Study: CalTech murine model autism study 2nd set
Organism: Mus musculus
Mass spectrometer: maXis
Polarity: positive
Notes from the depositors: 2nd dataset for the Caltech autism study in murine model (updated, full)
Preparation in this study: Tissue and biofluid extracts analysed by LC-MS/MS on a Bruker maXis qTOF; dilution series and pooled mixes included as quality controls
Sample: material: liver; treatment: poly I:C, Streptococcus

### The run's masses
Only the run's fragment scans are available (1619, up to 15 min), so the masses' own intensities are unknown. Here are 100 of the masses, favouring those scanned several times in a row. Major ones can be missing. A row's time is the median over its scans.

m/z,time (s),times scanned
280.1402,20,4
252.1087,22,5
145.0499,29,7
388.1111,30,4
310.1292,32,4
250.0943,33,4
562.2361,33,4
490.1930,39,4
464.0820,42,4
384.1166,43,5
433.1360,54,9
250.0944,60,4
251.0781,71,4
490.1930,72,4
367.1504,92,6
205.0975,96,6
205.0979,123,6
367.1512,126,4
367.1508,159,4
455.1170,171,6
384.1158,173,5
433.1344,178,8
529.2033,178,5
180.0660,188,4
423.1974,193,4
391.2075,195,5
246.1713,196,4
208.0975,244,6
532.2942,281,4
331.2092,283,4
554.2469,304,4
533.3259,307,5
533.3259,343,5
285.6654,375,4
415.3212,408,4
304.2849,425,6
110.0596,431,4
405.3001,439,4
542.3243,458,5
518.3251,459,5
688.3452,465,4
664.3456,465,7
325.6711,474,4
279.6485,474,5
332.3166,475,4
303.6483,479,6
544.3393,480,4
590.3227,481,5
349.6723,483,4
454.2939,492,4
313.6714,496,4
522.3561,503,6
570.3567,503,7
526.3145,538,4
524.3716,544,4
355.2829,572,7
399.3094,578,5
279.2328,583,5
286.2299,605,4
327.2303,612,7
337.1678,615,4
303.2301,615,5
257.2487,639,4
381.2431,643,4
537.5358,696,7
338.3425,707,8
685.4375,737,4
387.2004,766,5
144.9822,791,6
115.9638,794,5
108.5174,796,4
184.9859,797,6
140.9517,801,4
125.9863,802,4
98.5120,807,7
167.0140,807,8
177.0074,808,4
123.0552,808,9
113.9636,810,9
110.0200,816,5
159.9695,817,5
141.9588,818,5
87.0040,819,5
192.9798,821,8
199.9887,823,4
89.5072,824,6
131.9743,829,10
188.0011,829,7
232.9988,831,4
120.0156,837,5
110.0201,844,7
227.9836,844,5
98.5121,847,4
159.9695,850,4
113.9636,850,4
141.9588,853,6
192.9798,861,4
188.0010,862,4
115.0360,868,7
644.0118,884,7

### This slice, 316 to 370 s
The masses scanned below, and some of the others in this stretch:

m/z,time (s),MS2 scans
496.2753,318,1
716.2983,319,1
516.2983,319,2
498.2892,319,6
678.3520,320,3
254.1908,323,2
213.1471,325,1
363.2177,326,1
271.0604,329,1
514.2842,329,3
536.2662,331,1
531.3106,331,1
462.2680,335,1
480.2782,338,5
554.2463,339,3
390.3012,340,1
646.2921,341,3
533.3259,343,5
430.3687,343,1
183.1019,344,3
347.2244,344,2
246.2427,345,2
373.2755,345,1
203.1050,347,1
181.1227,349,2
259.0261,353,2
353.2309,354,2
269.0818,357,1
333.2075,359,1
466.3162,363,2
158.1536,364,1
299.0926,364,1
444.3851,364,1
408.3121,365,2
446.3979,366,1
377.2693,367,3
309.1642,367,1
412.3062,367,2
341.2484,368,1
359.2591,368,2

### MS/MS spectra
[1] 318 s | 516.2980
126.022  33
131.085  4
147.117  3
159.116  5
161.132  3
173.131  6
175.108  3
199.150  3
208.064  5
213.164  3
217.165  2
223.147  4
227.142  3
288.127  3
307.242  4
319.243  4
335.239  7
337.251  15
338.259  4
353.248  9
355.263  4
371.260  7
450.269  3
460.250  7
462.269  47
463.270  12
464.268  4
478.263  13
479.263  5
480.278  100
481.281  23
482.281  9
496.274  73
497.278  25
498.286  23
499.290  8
C26H45NO7S, [M+H]+: taurohyocholic acid or an isomer (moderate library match). CC(CCC(=O)NCCS(=O)(=O)O)C1CCC2C3C(O)C(O)C4CC(O)CCC4(C)C3CCC12C. (Lipids and lipid-like molecules / Steroids and steroid derivatives).
Peak formulas, by exact mass: 480.278 C26H42NO5S+ (2 H2O lost); 464.268 C22H42NO7S+ (C4H4 lost); 462.269 C26H40NO4S+ (3 H2O lost); 450.269 C25H40NO4S+; 355.263 C24H35O2+; 337.251 C24H33O+; 319.243 C24H31+; 126.022 C2H8NO3S+

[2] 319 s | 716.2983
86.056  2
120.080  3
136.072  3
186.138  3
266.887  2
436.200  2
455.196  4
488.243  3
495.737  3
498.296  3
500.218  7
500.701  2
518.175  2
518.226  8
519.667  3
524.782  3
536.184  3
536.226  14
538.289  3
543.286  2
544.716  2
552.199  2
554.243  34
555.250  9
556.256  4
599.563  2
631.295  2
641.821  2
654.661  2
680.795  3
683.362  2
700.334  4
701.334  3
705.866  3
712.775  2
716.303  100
Losses from the precursor: C6H10O5 to 554.243. Small ions: 120.080 C8H10N+.

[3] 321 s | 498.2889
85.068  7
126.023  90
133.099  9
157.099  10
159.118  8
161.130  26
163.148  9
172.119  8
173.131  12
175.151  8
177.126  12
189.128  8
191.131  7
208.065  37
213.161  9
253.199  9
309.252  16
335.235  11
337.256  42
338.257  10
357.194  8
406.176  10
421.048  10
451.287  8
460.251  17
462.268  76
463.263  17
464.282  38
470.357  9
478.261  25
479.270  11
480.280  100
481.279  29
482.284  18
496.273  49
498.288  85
Comes out with scan 1, and together they fit one molecule, C26H45NO7S, as [M+H]+ there and [M+H-H2O]+ here. The ion is then C26H44NO6S+.
Peak formulas, by exact mass: 498.288 precursor; 480.280 C26H42NO5S+ (H2O lost); 479.270 C26H41NO5S+•; 462.268 C26H40NO4S+ (2 H2O lost); 337.256 C21H37OS+; 253.199 C16H29S+; 208.065 C7H14NO4S+; 189.128 C13H17O+; 175.151 C10H23S+; 163.148 C12H19+; 159.118 C12H15+; 126.023 C2H8NO3S+

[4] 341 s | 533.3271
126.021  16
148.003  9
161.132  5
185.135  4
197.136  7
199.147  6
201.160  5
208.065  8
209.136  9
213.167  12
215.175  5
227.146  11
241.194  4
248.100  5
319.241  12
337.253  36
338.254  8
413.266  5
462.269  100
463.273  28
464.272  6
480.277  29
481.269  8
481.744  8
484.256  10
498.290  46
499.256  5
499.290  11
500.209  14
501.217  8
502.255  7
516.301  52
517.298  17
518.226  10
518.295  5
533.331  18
Formula C26H45NO7S, ion [M+NH4]+. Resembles Taurocholic acid (CC(CCC(O)=NCCS(=O)(=O)O)C1CCC2C3C(O)CC4CC(O)CCC4(C)C3CC(O)C12C) but not peak for peak; possibly an isomer.
Peak formulas, by exact mass: 533.331 precursor; 516.301 C26H46NO7S+ (NH3 lost); 498.290 C26H44NO6S+ (H2O + NH3 lost); 480.277 C26H42NO5S+ (2 H2O + NH3 lost); 462.269 C26H40NO4S+; 319.241 C16H35N2O2S+; 241.194 C18H25+; 227.146 C13H23OS+; 213.167 C13H25S+; 209.136 C13H21S+; 208.065 C7H14NO4S+; 201.160 C10H21N2O2+; 161.132 C12H17+

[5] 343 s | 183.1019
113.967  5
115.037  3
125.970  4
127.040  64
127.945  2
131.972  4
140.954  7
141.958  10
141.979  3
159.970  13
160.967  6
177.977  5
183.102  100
Ion formula C10H15O3+; adduct and structure open. A better scan would help confirm this.

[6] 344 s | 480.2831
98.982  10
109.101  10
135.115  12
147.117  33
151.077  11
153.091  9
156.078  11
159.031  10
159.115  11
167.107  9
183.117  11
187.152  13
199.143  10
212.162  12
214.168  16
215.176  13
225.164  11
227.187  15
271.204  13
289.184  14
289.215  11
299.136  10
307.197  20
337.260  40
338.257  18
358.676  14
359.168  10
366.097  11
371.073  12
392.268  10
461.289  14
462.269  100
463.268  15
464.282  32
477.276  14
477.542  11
Elutes with scan 4, and together they fit one molecule, C26H45NO7S, as [M+NH4]+ there and [M+H-2H2O]+ here. Going by this scan only: Small ions: 147.117 C11H15+, 109.101 C8H13+.

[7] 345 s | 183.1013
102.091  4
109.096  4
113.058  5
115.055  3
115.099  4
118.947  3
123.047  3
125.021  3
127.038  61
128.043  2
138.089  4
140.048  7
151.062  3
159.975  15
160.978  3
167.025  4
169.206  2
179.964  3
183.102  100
Ion formula C10H15O3+; adduct and structure open. A better scan would help confirm this.

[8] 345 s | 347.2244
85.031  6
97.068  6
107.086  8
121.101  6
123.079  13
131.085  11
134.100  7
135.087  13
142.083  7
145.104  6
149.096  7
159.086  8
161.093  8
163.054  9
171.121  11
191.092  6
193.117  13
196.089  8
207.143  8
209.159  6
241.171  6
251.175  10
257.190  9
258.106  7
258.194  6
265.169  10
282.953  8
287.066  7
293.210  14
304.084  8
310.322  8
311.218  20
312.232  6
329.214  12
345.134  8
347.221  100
Best ion formula, uncertain: C21H31O4+. A better scan would help confirm this.

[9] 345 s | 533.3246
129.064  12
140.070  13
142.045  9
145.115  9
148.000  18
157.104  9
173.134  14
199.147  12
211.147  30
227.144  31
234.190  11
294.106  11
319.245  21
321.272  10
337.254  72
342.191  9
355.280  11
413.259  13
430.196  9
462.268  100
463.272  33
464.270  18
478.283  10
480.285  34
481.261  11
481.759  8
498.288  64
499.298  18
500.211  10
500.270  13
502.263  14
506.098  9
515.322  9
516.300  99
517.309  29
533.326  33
[M+NH4]+ of C26H45NO7S; probably Taurocholic acid, CC(CCC(=O)NCCS(=O)(=O)O)C1CCC2C3C(O)CC4CC(O)CCC4(C)C3CC(O)C12C or a near isomer. (p = 0.78). Likely class: Steroids and steroid derivatives.
Peak formulas, by exact mass: 533.326 precursor; 517.309 C26H47NO7S+•; 516.300 C26H46NO7S+ (NH3 lost); 499.298 C26H45NO6S+•; 498.288 C26H44NO6S+ (H2O + NH3 lost); 478.283 C23H44NO7S+ (C3H5N lost); 462.268 C26H40NO4S+; 413.259 C19H41O7S+; 355.280 C20H39N2OS+; 342.191 C17H28NO6+; 319.245 C21H35S+; 234.190 C12H28NOS+; 227.144 C16H19O+; 173.134 C13H17+; 157.104 C9H17S+; 140.070 C7H10NO2+
Ranked candidates for C26H45NO7S [M+NH4]+: 30% Taurocholic acid, CC(CCC(=O)NCCS(=O)(=O)O)C1CCC2C3C(O)CC4CC(O)CCC4(C)C3CC(O)C12C; 9% CC(CCC(=O)NCCS(=O)(=O)O)C1CCC2C3(O)CCC4CC(O)CCC4(C)C3CC(O)C12C; 5% CC(CCC(=O)NCCS(=O)(=O)O)C1CCC2C3C(O)CC4CC(O)CCC4(C)C3(O)CCC12C; 5% CC1CC(O)CC2CC(O)C3C(CC(O)C4(C)C(C(C)CCC(=O)NCCS(=O)(=O)O)CCC34)C12; 4% CC(CCC(=O)NCCS(=O)(=O)O)C1C(O)CC2C3C(O)CC4CC(O)CCC4(C)C3CCC21C; 47% none of these

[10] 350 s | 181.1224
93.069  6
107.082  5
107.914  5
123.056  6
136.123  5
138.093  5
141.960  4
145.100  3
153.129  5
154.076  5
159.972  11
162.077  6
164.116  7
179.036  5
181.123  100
Best ion formula, uncertain: C11H17O2+.

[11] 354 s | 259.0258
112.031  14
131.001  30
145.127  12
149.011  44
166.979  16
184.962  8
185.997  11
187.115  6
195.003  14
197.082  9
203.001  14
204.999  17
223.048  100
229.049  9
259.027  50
Probably not a sample metabolite as such: iron adduct ion, FeC9H15O5+. (p = 0.80)

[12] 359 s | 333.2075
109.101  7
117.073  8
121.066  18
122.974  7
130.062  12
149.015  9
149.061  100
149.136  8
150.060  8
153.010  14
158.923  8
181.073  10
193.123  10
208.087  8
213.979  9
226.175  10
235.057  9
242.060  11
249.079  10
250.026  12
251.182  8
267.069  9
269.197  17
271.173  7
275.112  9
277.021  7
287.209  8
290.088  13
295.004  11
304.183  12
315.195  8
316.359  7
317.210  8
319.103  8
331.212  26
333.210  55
Small ions: 121.066 C8H9O+, 109.101 C8H13+. Candidate ion formulas, none certain: C20H29O4+, score 0.43.

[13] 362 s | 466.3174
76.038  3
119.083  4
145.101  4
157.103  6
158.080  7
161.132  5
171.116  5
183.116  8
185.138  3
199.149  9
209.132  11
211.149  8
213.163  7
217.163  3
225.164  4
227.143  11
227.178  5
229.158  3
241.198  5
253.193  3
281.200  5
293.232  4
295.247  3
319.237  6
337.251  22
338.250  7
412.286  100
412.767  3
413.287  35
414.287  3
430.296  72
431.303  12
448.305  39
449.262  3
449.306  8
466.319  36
Neutral formula C26H43NO6 ([M+H]+); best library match glycocholic acid, SMILES C1C(O)C2C(CC(O)C3(C)C(C(C)CCC(=O)NCC(=O)O)CCC23)C2(C)CCC(O)CC12. Belongs to Steroids and steroid derivatives.
Peak formulas, by exact mass: 466.319 precursor; 448.305 C26H42NO5+ (H2O lost); 431.303 C26H41NO4+•; 430.296 C26H40NO4+ (2 H2O lost); 414.287 C22H40NO6+ (C4H4 lost); 412.286 C26H38NO3+ (3 H2O lost); 293.232 C15H33O5+; 227.143 C16H19O+; 225.164 C17H21+; 213.163 C16H21+; 211.149 C16H19+; 209.132 C16H17+; 199.149 C15H19+; 171.116 C13H15+

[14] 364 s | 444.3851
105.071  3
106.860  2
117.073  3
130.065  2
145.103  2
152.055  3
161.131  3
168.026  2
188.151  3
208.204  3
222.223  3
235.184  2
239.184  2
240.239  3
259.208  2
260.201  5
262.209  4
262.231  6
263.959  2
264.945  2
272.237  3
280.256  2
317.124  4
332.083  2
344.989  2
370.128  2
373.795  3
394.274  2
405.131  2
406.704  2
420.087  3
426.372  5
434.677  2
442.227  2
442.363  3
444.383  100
Best ion formula, uncertain: C29H50NO2+.

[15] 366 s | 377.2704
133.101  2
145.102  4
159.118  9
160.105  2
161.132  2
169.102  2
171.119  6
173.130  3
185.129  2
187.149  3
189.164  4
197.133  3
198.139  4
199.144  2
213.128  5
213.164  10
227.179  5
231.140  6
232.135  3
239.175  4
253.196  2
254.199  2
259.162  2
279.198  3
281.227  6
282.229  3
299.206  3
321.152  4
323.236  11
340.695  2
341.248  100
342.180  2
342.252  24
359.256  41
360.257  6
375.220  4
Likely formula C23H36O4 ([M+H]+, ion C23H37O4+). A better scan would help confirm this. (p = 0.77).
Peak formulas, by exact mass: 341.248 C23H33O2+ (2 H2O lost); 281.227 C21H29+; 227.179 C17H23+; 213.164 C16H21+; 159.118 C12H15+; 145.102 C11H13+
Ranked candidates: 7% Norcholic acid, CC(CC(=O)O)C1CCC2C3C(O)CC4CC(O)CCC4(C)C3CC(O)C12C as [M+H-H2O]+; 4% CC(CC(=O)O)C1CCC2C3C=CC4CC(O)CCC4(C)C3CC(O)C12C as [M+H]+; 89% none of these

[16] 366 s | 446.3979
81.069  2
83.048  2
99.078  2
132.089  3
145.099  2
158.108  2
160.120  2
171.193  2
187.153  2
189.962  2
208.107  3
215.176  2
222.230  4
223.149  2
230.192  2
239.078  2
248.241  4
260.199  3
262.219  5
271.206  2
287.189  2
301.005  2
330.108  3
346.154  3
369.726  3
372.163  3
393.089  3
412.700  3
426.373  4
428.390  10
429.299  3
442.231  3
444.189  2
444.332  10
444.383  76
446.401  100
Candidate ion formulas, none certain: C29H52NO2+, score 0.78. The first would be C29H51NO2 as [M+H]+.

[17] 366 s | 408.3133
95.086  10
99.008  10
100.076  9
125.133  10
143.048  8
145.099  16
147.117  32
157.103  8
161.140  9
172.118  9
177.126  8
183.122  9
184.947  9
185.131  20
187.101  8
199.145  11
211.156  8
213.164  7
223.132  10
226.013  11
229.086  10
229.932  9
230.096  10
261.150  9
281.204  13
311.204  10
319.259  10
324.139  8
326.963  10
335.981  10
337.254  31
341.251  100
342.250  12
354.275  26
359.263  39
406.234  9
Ion formula C24H42NO4+; adduct and structure open. A better scan would help confirm this.

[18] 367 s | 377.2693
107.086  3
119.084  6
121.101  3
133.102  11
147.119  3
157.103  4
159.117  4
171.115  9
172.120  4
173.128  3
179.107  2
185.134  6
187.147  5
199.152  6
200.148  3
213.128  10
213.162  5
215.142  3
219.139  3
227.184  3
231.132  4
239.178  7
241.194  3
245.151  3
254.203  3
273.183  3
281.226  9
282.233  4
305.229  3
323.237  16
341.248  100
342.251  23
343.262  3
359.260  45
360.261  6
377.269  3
Likely formula C23H36O4 ([M+H]+, ion C23H37O4+). A better scan would help confirm this. (p = 0.77).
Peak formulas, by exact mass: 377.269 precursor; 359.260 C23H35O3+ (H2O lost); 341.248 C23H33O2+ (2 H2O lost); 323.237 C23H31O+ (3 H2O lost); 281.226 C21H29+; 159.117 C12H15+; 133.102 C10H13+
Ranked candidates: 7% Norcholic acid, CC(CC(=O)O)C1CCC2C3C(O)CC4CC(O)CCC4(C)C3CC(O)C12C as [M+H-H2O]+; 4% CC(CC(=O)O)C1CCC2C3C=CC4CC(O)CCC4(C)C3CC(O)C12C as [M+H]+; 89% none of these

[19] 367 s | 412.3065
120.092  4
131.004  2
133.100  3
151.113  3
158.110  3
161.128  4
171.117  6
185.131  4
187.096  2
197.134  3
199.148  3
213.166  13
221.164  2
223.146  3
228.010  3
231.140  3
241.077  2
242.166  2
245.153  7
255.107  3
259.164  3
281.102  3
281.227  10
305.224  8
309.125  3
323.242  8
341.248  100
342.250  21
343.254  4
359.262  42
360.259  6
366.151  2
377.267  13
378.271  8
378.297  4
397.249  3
[M+NH4]+ of C23H38O5; a weak lead is Norcholic acid, CC(CC(=O)O)C1CCC2C3C(O)CC4CC(O)CCC4(C)C3CC(O)C12C or something close to it. A better scan would help confirm this. (p = 0.54).
Peak formulas, by exact mass: 341.248 C23H33O2+; 281.227 C21H29+; 171.117 C13H15+
Ranked candidates for C23H38O5 [M+NH4]+: 17% Norcholic acid, CC(CC(=O)O)C1CCC2C3C(O)CC4CC(O)CCC4(C)C3CC(O)C12C; 6% CC(CCC(=O)O)C1CCC2C1C(O)CC1C2C(O)CC2CC(O)CCC21C; 4% CC(CCC(=O)O)C1CCC2C3C(O)CC4CC(O)CCC4C3CC(O)C12C; 3% CC12CCC(O)CC1CC(O)C1C2CC(O)C2(C)C(CCCC(=O)O)CCC12; 70% none of these

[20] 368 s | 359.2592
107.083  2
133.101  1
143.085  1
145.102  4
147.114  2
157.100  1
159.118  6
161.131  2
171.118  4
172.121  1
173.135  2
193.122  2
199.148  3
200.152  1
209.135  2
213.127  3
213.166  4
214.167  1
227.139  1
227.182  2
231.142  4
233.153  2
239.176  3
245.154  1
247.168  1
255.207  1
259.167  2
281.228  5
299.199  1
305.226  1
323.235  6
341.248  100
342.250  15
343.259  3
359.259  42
Appears at about the same time as scan 19, and together they fit one molecule, C23H38O5, as [M+NH4]+ there and [M+H-2H2O]+ here. [M+H-2H2O]+ of C23H38O5; probably Norcholic acid, CC(CC(=O)O)C1CCC2C3C(O)CC4CC(O)CCC4(C)C3CC(O)C12C or a near isomer. (p = 0.87). Likely class: Steroids and steroid derivatives.
Peak formulas, by exact mass: 359.259 precursor; 341.248 C23H33O2+ (H2O lost); 281.228 C21H29+ (C2H6O3 lost); 171.118 C13H15+; 159.118 C12H15+
Ranked candidates for C23H38O5 [M+H-2H2O]+: 38% Norcholic acid, CC(CC(=O)O)C1CCC2C3C(O)CC4CC(O)CCC4(C)C3CC(O)C12C; 5% Noravicholic acid, CC(CC(=O)O)C1C(O)CC2C3C(O)CC4CC(O)CCC4(C)C3CCC21C; 57% none of these

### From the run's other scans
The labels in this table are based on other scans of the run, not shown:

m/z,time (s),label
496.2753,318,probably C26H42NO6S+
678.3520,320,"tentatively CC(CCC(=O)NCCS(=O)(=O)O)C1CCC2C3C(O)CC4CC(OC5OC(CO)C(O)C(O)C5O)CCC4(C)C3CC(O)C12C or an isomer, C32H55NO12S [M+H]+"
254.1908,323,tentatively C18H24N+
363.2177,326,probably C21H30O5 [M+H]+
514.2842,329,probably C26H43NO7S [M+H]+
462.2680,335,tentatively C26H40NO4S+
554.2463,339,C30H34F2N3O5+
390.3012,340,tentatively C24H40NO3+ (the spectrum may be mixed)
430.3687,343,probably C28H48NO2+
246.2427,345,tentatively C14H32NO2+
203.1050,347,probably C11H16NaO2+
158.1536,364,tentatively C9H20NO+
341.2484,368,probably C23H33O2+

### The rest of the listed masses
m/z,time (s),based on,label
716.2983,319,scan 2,no label
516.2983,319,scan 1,"tentatively taurohyocholic acid or an isomer, C26H45NO7S [M+H]+"
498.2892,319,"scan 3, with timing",probably [M+H-H2O]+ of the molecule that gives 516.2983 (tentatively taurohyocholic acid or an isomer)
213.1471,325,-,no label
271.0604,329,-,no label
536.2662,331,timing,probably [M+Na]+ of the molecule that gives 514.2842 (C26H43NO7S)
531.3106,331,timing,probably [M+NH4]+ of the molecule that gives 514.2842 (C26H43NO7S)
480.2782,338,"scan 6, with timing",probably [M+H-2H2O]+ of the molecule that gives 533.3259 (likely Taurocholic acid or an isomer)
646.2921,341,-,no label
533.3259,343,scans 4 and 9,"likely Taurocholic acid or an isomer, C26H45NO7S [M+NH4]+"
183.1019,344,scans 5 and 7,probably C10H15O3+
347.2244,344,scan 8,tentatively C21H31O4+
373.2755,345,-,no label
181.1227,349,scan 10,tentatively C11H17O2+
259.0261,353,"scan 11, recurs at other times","probably an iron adduct ion (perhaps background, or a peak's tail)"
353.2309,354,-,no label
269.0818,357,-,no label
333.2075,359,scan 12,no label
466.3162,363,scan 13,"putatively glycocholic acid, C26H43NO6 [M+H]+"
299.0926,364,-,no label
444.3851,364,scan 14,tentatively C29H50NO2+
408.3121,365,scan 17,probably C24H42NO4+
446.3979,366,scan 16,no label
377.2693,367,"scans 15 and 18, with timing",probably [M+H-H2O]+ of the molecule that gives 359.2591 (likely Norcholic acid or an isomer)
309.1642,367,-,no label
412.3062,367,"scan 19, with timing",probably [M+NH4]+ of the molecule that gives 359.2591 (likely Norcholic acid or an isomer)
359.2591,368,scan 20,"likely Norcholic acid or an isomer, C23H38O5 [M+H-2H2O]+"

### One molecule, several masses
- At 319 s, 2 masses probably come from one molecule, tentatively taurohyocholic acid or an isomer (C26H45NO7S): 516.2983 [M+H]+ and 498.2892 [M+H-H2O]+.
- At 329 s, 3 masses probably come from one molecule, C26H43NO7S: 514.2842 [M+H]+, 536.2662 [M+Na]+ and 531.3106 [M+NH4]+.
- At 343 s, 2 masses probably come from one molecule, likely Taurocholic acid or an isomer (C26H45NO7S): 533.3259 [M+NH4]+ and 480.2782 [M+H-2H2O]+.
- At 368 s, 3 masses probably come from one molecule, likely Norcholic acid or an isomer (C23H38O5): 359.2591 [M+H-2H2O]+, 412.3062 [M+NH4]+ and 377.2693 [M+H-H2O]+.